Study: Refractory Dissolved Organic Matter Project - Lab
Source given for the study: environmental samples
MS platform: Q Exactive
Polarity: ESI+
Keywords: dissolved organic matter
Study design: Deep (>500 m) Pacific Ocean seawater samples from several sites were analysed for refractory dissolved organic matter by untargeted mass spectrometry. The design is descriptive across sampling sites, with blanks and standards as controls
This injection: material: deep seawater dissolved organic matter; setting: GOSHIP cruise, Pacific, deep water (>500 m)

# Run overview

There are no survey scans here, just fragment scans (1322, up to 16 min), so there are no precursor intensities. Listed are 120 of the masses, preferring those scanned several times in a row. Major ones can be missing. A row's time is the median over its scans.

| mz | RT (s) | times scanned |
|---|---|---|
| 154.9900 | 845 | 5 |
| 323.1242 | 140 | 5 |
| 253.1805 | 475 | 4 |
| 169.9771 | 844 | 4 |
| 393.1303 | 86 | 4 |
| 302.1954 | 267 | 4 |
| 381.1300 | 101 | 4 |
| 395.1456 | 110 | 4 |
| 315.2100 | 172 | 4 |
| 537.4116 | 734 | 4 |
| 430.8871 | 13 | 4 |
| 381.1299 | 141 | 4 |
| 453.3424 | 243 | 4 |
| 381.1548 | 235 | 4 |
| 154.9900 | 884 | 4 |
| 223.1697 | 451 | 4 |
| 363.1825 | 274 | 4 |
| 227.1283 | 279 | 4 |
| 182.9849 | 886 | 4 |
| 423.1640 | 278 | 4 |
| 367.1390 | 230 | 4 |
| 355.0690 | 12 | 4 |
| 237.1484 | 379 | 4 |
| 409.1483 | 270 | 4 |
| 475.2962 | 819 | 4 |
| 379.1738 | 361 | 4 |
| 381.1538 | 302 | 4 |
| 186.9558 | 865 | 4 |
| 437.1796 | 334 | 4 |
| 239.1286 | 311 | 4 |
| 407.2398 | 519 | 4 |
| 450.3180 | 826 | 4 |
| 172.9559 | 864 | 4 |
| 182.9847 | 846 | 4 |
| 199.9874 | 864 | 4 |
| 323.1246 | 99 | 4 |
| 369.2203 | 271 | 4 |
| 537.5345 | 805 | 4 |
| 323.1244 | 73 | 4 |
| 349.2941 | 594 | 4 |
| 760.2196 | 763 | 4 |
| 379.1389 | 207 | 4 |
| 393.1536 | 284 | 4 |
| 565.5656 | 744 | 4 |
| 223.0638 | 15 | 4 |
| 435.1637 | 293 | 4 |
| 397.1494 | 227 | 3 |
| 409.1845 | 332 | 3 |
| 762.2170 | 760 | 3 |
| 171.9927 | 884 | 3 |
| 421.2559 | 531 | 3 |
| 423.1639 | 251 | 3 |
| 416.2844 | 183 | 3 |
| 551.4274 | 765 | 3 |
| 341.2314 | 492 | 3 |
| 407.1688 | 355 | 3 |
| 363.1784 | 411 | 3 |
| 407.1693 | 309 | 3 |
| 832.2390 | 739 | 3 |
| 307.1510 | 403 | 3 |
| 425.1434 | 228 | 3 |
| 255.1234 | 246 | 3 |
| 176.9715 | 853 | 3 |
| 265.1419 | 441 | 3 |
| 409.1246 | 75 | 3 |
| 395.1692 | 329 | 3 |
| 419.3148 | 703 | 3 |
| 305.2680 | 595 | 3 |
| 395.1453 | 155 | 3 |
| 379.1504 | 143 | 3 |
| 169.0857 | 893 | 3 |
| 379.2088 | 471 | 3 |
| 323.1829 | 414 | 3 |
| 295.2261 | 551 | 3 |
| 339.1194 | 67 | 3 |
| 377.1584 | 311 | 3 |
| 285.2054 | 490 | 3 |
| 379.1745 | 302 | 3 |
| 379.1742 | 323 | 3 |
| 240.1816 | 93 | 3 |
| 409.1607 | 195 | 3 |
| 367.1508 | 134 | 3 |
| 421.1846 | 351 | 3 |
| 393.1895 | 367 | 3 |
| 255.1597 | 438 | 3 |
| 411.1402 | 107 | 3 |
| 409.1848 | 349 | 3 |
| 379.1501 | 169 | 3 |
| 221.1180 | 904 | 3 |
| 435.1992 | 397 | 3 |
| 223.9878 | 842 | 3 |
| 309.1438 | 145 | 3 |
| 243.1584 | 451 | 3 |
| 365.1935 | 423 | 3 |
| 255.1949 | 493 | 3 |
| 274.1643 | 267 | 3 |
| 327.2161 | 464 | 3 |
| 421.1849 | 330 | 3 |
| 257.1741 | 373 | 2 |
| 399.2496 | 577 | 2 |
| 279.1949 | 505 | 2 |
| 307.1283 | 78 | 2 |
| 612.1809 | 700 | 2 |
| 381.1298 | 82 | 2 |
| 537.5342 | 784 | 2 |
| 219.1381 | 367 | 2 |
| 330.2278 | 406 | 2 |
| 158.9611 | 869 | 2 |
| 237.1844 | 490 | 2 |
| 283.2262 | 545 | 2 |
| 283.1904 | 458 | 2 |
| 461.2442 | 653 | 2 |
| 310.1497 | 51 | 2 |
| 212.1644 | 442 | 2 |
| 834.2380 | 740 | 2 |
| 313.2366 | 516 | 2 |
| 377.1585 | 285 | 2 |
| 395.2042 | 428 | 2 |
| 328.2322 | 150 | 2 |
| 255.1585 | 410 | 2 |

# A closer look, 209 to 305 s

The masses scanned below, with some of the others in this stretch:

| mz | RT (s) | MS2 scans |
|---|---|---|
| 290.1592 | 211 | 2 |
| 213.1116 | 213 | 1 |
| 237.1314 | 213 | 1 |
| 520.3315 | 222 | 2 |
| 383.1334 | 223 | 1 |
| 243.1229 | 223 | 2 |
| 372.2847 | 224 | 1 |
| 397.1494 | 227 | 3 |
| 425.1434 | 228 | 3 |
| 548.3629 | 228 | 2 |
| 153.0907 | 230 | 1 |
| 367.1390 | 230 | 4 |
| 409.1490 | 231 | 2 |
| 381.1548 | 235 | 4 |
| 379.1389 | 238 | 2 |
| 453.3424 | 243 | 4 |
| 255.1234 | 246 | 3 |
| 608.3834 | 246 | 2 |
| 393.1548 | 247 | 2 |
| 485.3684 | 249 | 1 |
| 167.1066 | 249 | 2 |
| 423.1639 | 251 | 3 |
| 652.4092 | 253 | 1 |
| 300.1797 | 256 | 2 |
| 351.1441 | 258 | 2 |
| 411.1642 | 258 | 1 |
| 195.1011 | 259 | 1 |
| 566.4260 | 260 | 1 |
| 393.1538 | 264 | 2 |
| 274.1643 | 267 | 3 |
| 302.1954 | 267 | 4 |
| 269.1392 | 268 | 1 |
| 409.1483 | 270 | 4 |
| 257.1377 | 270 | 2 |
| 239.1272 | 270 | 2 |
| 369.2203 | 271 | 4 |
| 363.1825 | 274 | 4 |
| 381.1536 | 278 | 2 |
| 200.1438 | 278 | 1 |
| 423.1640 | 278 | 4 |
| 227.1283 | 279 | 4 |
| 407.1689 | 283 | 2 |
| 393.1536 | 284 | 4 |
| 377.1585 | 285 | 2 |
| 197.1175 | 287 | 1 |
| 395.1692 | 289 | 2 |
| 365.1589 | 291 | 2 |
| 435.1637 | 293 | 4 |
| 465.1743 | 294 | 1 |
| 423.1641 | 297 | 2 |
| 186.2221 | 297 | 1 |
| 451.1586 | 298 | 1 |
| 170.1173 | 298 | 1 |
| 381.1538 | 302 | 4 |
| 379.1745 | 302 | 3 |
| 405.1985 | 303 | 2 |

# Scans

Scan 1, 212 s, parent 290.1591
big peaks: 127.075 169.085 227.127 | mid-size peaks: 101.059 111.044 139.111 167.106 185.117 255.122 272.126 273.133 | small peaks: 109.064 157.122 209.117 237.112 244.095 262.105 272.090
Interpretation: Ion formula C13H24NO6+; adduct and structure open.
Annotated peaks: m/z 273.133 C13H21O6+ (loss of NH3); m/z 255.122 C13H19O5+ (loss of H2O + NH3); m/z 227.127 C12H19O4+ (loss of CH5NO2); m/z 209.117 C12H17O3+; m/z 185.117 C10H17O3+ (loss of C3H7NO3); m/z 169.085 C9H13O3+ (loss of C4H11NO3); m/z 167.106 C10H15O2+ (loss of C3H9NO4); m/z 157.122 C9H17O2+ (loss of C4H7NO4); m/z 139.111 C9H15O+ (loss of C4H9NO5); m/z 127.075 C7H11O2+ (loss of C6H13NO4); m/z 111.044 C6H7O2+ (loss of C7H17NO4); m/z 101.059 C5H9O2+ (loss of C8H15NO4)

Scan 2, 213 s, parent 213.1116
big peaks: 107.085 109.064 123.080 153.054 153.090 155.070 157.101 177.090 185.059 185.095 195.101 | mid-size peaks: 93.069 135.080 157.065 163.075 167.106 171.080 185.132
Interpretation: C11H17O4+; most likely C11H16O4 as [M+H]+. No structure assigned.
Annotated peaks: m/z 195.101 C11H15O3+ (loss of H2O); m/z 177.090 C11H13O2+ (loss of 2 H2O); m/z 167.106 C10H15O2+ (loss of CH2O2); m/z 163.075 C10H11O2+; m/z 155.070 C8H11O3+ (loss of C3H6O); m/z 153.090 C9H13O2+ (loss of C2H4O2); m/z 153.054 C8H9O3+ (loss of C3H8O); m/z 135.080 C9H11O+ (loss of C2H6O3); m/z 123.080 C8H11O+ (loss of C3H6O3); m/z 109.064 C7H9O+ (loss of C4H8O3); m/z 107.085 C8H11+ (loss of C3H6O4); m/z 93.069 C7H9+ (loss of C4H8O4)

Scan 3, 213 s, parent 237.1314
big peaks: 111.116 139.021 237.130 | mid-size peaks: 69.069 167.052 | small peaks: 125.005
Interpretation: Ion formula C14H21OS+; adduct and structure open.
Annotated peaks: m/z 237.130 C14H21OS+ precursor; m/z 167.052 C9H11OS+ (loss of C5H10); m/z 139.021 C7H7OS+ (loss of C7H14); m/z 125.005 C6H5OS+ (loss of C8H16); m/z 111.116 C8H15+ (loss of C6H6OS); m/z 69.069 C5H9+ (loss of C9H12OS)

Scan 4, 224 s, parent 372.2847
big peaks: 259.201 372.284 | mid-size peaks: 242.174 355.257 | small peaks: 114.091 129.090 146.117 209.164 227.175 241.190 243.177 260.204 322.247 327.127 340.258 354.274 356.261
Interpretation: C19H38N3O4+; most likely C19H37N3O4 as [M+H]+. No structure assigned.
Annotated peaks: m/z 372.284 C19H38N3O4+ precursor; m/z 355.257 C19H35N2O4+ (loss of NH3); m/z 354.274 C19H36N3O3+ (loss of H2O); m/z 340.258 C18H34N3O3+ (loss of CH4O); m/z 322.247 C18H32N3O2+; m/z 259.201 C13H27N2O3+ (loss of C6H11NO); m/z 242.174 C13H24NO3+ (loss of C6H14N2O); m/z 227.175 C12H23N2O2+ (loss of C7H15NO2); m/z 209.164 C12H21N2O+ (loss of C7H17NO3); m/z 146.117 C7H16NO2+; m/z 114.091 C6H12NO+
Candidates for C19H37N3O4 [M+H]+, with the chance of each: COC(=O)CCCCCNC(=O)CCCCCNC(=O)CCCCCN (in silico): 0.21; not listed: 0.79

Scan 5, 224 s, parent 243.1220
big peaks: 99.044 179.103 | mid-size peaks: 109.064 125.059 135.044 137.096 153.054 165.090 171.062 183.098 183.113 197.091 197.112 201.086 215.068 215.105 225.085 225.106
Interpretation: By mass alone: 165.090 C10H13O2+, 153.054 C8H9O3+, 137.096 C9H13O+, 125.059 C7H9O2+, 109.064 C7H9O+, 99.044 C5H7O2+.

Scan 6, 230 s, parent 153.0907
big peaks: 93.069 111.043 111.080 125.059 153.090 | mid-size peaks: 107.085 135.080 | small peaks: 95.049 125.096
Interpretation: Ion formula C9H13O2+; adduct and structure open.
Annotated peaks: m/z 153.090 C9H13O2+ precursor; m/z 135.080 C9H11O+ (loss of H2O); m/z 125.096 C8H13O+ (loss of CO); m/z 125.059 C7H9O2+ (loss of C2H4); m/z 111.080 C7H11O+ (loss of C2H2O); m/z 111.043 C6H7O2+ (loss of C3H6); m/z 107.085 C8H11+ (loss of CH2O2); m/z 93.069 C7H9+ (loss of C2H4O2)

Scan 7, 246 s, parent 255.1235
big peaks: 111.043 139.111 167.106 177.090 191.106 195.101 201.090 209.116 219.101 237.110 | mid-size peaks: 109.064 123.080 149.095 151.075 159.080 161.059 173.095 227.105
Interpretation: Mass differences fit 2 H2O to 219.101. By mass alone: 167.106 C10H15O2+, 151.075 C9H11O2+, 149.095 C10H13O+, 139.111 C9H15O+, 123.080 C8H11O+, 111.043 C6H7O2+, 109.064 C7H9O+.

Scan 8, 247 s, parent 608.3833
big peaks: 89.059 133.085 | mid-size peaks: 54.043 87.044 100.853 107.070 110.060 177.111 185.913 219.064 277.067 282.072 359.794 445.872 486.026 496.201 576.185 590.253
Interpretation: [M+NH4]+ of C26H54O14: HO-PEG13-OH, OCCOCCOCCOCCOCCOCCOCCOCCOCCOCCOCCOCCOCCO.
Annotated peaks: m/z 219.064 C12H11O4+; m/z 177.111 C8H17O4+ (*CCOCCOCCOCCO); m/z 133.085 C6H13O3+ (*CCOCCOCCO); m/z 107.070 C4H11O3+ (*OCCOCCO); m/z 89.059 C4H9O2+ (*CCOCCO); m/z 87.044 C4H7O2+
Candidates for C26H54O14 [M+NH4]+, with the chance of each: HO-PEG13-OH, OCCOCCOCCOCCOCCOCCOCCOCCOCCOCCOCCOCCOCCO: 0.92; not listed: 0.08

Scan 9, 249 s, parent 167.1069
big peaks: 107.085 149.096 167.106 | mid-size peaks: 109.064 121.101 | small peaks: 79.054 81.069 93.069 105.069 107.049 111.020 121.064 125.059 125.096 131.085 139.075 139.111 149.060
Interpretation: Ion formula C10H15O2+; adduct and structure open.
Annotated peaks: m/z 167.106 C10H15O2+ precursor; m/z 149.096 C10H13O+ (loss of H2O); m/z 139.111 C9H15O+ (loss of CO); m/z 131.085 C10H11+ (loss of 2 H2O); m/z 125.096 C8H13O+ (loss of C2H2O); m/z 121.101 C9H13+ (loss of CH2O2); m/z 121.064 C8H9O+ (loss of C2H6O); m/z 109.064 C7H9O+ (loss of C3H6O); m/z 107.085 C8H11+ (loss of C2H4O2); m/z 105.069 C8H9+ (loss of C2H6O2); m/z 93.069 C7H9+ (loss of C3H6O2)

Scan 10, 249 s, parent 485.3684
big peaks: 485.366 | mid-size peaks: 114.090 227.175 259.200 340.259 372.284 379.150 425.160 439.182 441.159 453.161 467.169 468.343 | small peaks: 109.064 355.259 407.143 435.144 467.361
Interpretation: Ion formula C25H49N4O5+; adduct and structure open. This scan alone may not settle the call.

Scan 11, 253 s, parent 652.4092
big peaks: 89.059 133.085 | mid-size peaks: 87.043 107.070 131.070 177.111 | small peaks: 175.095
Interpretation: [M+NH4]+ of C28H58O15. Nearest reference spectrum HO-PEG14-OH, OCCOCCOCCOCCOCCOCCOCCOCCOCCOCCOCCOCCOCCOCCO; the fit is partial, so an isomer is as likely.
Annotated peaks: m/z 177.111 C8H17O4+; m/z 175.095 C8H15O4+; m/z 133.085 C6H13O3+; m/z 131.070 C6H11O3+; m/z 89.059 C4H9O2+; m/z 87.043 C4H7O2+

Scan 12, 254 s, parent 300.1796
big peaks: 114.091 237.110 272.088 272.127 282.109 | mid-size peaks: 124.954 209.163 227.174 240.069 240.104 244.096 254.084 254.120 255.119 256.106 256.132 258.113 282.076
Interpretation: Tentative composition C15H26NO5+.

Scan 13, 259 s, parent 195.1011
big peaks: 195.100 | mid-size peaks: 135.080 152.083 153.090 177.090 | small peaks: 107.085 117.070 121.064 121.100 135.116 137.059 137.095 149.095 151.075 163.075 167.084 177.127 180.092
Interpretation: Ion formula C11H15O3+; adduct and structure open.
Annotated peaks: m/z 195.100 C11H15O3+ precursor; m/z 177.090 C11H13O2+ (loss of H2O); m/z 163.075 C10H11O2+ (loss of CH4O); m/z 153.090 C9H13O2+ (loss of C2H2O); m/z 152.083 C9H12O2+•; m/z 151.075 C9H11O2+ (loss of C2H4O); m/z 149.095 C10H13O+ (loss of CH2O2); m/z 137.095 C9H13O+ (loss of C2H2O2); m/z 137.059 C8H9O2+ (loss of C3H6O); m/z 135.080 C9H11O+ (loss of C2H4O2); m/z 121.100 C9H13+ (loss of C2H2O3); m/z 121.064 C8H9O+ (loss of C3H6O2); m/z 117.070 C9H9+ (loss of C2H6O3); m/z 107.085 C8H11+ (loss of C3H4O3)

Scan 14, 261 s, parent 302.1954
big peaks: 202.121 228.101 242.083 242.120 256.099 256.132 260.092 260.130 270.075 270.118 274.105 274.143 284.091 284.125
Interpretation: Tentative composition C15H28NO5+.

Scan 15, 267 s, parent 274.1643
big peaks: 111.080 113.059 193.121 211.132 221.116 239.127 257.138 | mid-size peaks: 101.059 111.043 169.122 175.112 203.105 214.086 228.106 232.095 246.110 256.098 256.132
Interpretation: Ion formula C13H24NO5+; adduct and structure open.
Annotated peaks: m/z 257.138 C13H21O5+ (loss of NH3); m/z 239.127 C13H19O4+ (loss of H2O + NH3); m/z 221.116 C13H17O3+ (loss of 2 H2O + NH3); m/z 211.132 C12H19O3+ (loss of CH5NO2); m/z 203.105 C13H15O2+; m/z 193.121 C12H17O2+; m/z 175.112 C12H15O+; m/z 169.122 C10H17O2+ (loss of C3H7NO3); m/z 113.059 C6H9O2+ (loss of C7H15NO3); m/z 111.080 C7H11O+ (loss of C6H13NO4); m/z 111.043 C6H7O2+ (loss of C7H17NO3); m/z 101.059 C5H9O2+ (loss of C8H15NO3)

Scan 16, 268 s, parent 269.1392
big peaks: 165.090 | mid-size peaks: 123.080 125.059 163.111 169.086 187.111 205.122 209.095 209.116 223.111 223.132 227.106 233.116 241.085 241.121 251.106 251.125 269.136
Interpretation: By mass alone: 169.086 C9H13O3+, 165.090 C10H13O2+, 163.111 C11H15O+, 125.059 C7H9O2+, 123.080 C8H11O+.

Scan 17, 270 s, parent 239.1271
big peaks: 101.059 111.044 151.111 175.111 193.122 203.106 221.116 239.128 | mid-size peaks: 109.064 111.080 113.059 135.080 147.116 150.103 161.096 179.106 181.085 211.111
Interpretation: Ion formula C13H19O4+; adduct and structure open.
Annotated peaks: m/z 239.128 C13H19O4+ precursor; m/z 221.116 C13H17O3+ (loss of H2O); m/z 203.106 C13H15O2+ (loss of 2 H2O); m/z 193.122 C12H17O2+ (loss of CH2O2); m/z 181.085 C10H13O3+ (loss of C3H6O); m/z 179.106 C11H15O2+ (loss of C2H4O2); m/z 175.111 C12H15O+ (loss of CH2O2 + H2O); m/z 161.096 C11H13O+ (loss of C2H6O3); m/z 151.111 C10H15O+ (loss of C3H4O3); m/z 150.103 C10H14O+•; m/z 147.116 C11H15+ (loss of C2H4O4); m/z 135.080 C9H11O+ (loss of C4H8O3); m/z 113.059 C6H9O2+ (loss of C7H10O2); m/z 111.080 C7H11O+ (loss of C6H8O3); m/z 111.044 C6H7O2+ (loss of C7H12O2); m/z 109.064 C7H9O+ (loss of C6H10O3); m/z 101.059 C5H9O2+ (loss of C8H10O2)

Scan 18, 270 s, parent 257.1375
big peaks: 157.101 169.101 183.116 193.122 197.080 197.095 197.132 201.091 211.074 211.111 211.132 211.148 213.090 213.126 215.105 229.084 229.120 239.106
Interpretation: Ion formula C13H21O5+; adduct and structure open. This ion alone may not settle the call.

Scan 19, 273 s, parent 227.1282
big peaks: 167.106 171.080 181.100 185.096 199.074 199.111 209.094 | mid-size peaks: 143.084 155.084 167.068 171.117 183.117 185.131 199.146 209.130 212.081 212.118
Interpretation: Tentative composition C12H19O4+. This scan alone may not settle the call.

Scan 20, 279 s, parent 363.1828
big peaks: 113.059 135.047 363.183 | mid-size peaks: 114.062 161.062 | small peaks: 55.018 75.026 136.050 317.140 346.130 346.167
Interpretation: By mass alone: 113.059 C6H9O2+. Ranked ion formulas (unconfirmed): C17H31O6S+, score 0.19.

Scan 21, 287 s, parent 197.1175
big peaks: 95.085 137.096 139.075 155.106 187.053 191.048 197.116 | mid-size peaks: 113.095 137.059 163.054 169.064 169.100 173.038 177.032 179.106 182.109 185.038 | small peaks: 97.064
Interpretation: Ion formula C11H17O3+; adduct and structure open.
Annotated peaks: m/z 197.116 C11H17O3+ precursor; m/z 179.106 C11H15O2+ (loss of H2O); m/z 155.106 C9H15O2+ (loss of C2H2O); m/z 139.075 C8H11O2+ (loss of C3H6O); m/z 137.096 C9H13O+ (loss of C2H4O2); m/z 137.059 C8H9O2+ (loss of C3H8O); m/z 113.095 C7H13O+ (loss of C4H4O2); m/z 97.064 C6H9O+ (loss of C5H8O2); m/z 95.085 C7H11+ (loss of C4H6O3)

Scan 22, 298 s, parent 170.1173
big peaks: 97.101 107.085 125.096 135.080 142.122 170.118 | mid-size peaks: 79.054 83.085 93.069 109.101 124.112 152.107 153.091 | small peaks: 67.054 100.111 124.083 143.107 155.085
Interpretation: Ion formula C9H16NO2+; adduct and structure open.
Annotated peaks: m/z 170.118 C9H16NO2+ precursor; m/z 153.091 C9H13O2+ (loss of NH3); m/z 152.107 C9H14NO+ (loss of H2O); m/z 143.107 C8H15O2+ (loss of HCN); m/z 142.122 C8H16NO+ (loss of CO); m/z 135.080 C9H11O+ (loss of H2O + NH3); m/z 125.096 C8H13O+ (loss of CH3NO); m/z 124.112 C8H14N+ (loss of CH2O2); m/z 109.101 C8H13+ (loss of CH3NO2); m/z 107.085 C8H11+ (loss of CH5NO2); m/z 100.111 C6H14N+ (loss of C3H2O2); m/z 97.101 C7H13+ (loss of C2H3NO2); m/z 93.069 C7H9+ (loss of C2H7NO2); m/z 83.085 C6H11+ (loss of C3H5NO2); m/z 79.054 C6H7+ (loss of C3H9NO2); m/z 67.054 C5H7+ (loss of C4H9NO2)

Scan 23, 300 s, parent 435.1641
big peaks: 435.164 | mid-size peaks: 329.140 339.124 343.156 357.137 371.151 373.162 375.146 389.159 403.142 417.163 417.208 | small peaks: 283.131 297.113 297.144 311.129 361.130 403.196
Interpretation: Tentative composition C22H27O9+.

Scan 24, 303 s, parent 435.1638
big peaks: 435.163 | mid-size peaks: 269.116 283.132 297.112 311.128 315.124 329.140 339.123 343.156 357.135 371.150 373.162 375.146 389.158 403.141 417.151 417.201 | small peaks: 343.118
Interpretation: Ion formula C22H27O9+; adduct and structure open. This scan alone may not settle the call.

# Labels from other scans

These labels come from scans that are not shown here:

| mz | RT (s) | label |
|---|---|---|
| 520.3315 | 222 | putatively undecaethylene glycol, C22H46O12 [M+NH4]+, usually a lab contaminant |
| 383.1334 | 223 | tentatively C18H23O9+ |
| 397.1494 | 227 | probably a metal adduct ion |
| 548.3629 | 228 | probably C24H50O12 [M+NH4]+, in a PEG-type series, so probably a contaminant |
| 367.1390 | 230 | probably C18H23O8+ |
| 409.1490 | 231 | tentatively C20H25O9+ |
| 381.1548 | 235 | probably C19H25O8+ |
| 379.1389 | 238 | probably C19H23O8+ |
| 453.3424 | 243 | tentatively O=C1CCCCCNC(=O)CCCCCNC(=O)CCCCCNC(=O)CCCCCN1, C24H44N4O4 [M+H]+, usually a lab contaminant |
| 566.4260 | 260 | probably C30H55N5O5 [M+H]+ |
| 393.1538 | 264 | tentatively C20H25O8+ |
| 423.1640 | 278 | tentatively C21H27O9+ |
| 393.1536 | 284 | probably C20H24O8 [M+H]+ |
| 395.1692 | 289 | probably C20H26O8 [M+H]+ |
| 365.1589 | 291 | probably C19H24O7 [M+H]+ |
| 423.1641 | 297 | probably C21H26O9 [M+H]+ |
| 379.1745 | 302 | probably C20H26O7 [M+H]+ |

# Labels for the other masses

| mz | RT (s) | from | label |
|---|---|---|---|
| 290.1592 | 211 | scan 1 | C13H24NO6+ |
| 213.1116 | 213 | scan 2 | probably C11H16O4 [M+H]+ |
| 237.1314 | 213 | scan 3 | C14H21OS+ |
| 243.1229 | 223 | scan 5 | unknown |
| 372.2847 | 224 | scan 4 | probably C19H37N3O4 [M+H]+ |
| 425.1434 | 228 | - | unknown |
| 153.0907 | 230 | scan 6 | C9H13O2+ |
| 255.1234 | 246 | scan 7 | unknown |
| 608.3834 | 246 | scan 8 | HO-PEG13-OH, C26H54O14 [M+NH4]+, usually a lab contaminant |
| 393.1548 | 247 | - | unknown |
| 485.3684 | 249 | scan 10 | probably C25H49N4O5+ |
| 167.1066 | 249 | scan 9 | C10H15O2+ |
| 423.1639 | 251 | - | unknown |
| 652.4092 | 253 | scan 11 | tentatively HO-PEG14-OH or an isomer, C28H58O15 [M+NH4]+, usually a lab contaminant |
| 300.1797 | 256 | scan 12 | tentatively C15H26NO5+ |
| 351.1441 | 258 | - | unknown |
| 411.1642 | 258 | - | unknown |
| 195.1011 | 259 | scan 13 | C11H15O3+ |
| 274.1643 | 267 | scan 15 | C13H24NO5+ |
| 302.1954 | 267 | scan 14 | tentatively C15H28NO5+ |
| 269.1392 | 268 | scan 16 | unknown |
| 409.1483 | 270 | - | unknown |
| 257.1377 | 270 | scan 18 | probably C13H21O5+ |
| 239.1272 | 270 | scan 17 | C13H19O4+ |
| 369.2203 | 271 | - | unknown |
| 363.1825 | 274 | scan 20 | unknown |
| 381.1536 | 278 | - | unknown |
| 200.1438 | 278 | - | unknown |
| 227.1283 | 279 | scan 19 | tentatively C12H19O4+ |
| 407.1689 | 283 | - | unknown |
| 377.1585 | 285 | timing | probably [M+H-H2O]+ of the molecule that gives 395.1692 (C20H26O8) |
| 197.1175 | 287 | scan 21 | C11H17O3+ |
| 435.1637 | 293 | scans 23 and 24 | tentatively C22H27O9+ |
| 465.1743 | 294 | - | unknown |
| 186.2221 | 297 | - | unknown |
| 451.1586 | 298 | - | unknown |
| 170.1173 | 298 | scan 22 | C9H16NO2+ |
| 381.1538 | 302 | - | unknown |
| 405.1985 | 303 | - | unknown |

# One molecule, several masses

- At 289 s, 2 masses probably come from one molecule, C20H26O8: 395.1692 [M+H]+ and 377.1585 [M+H-H2O]+.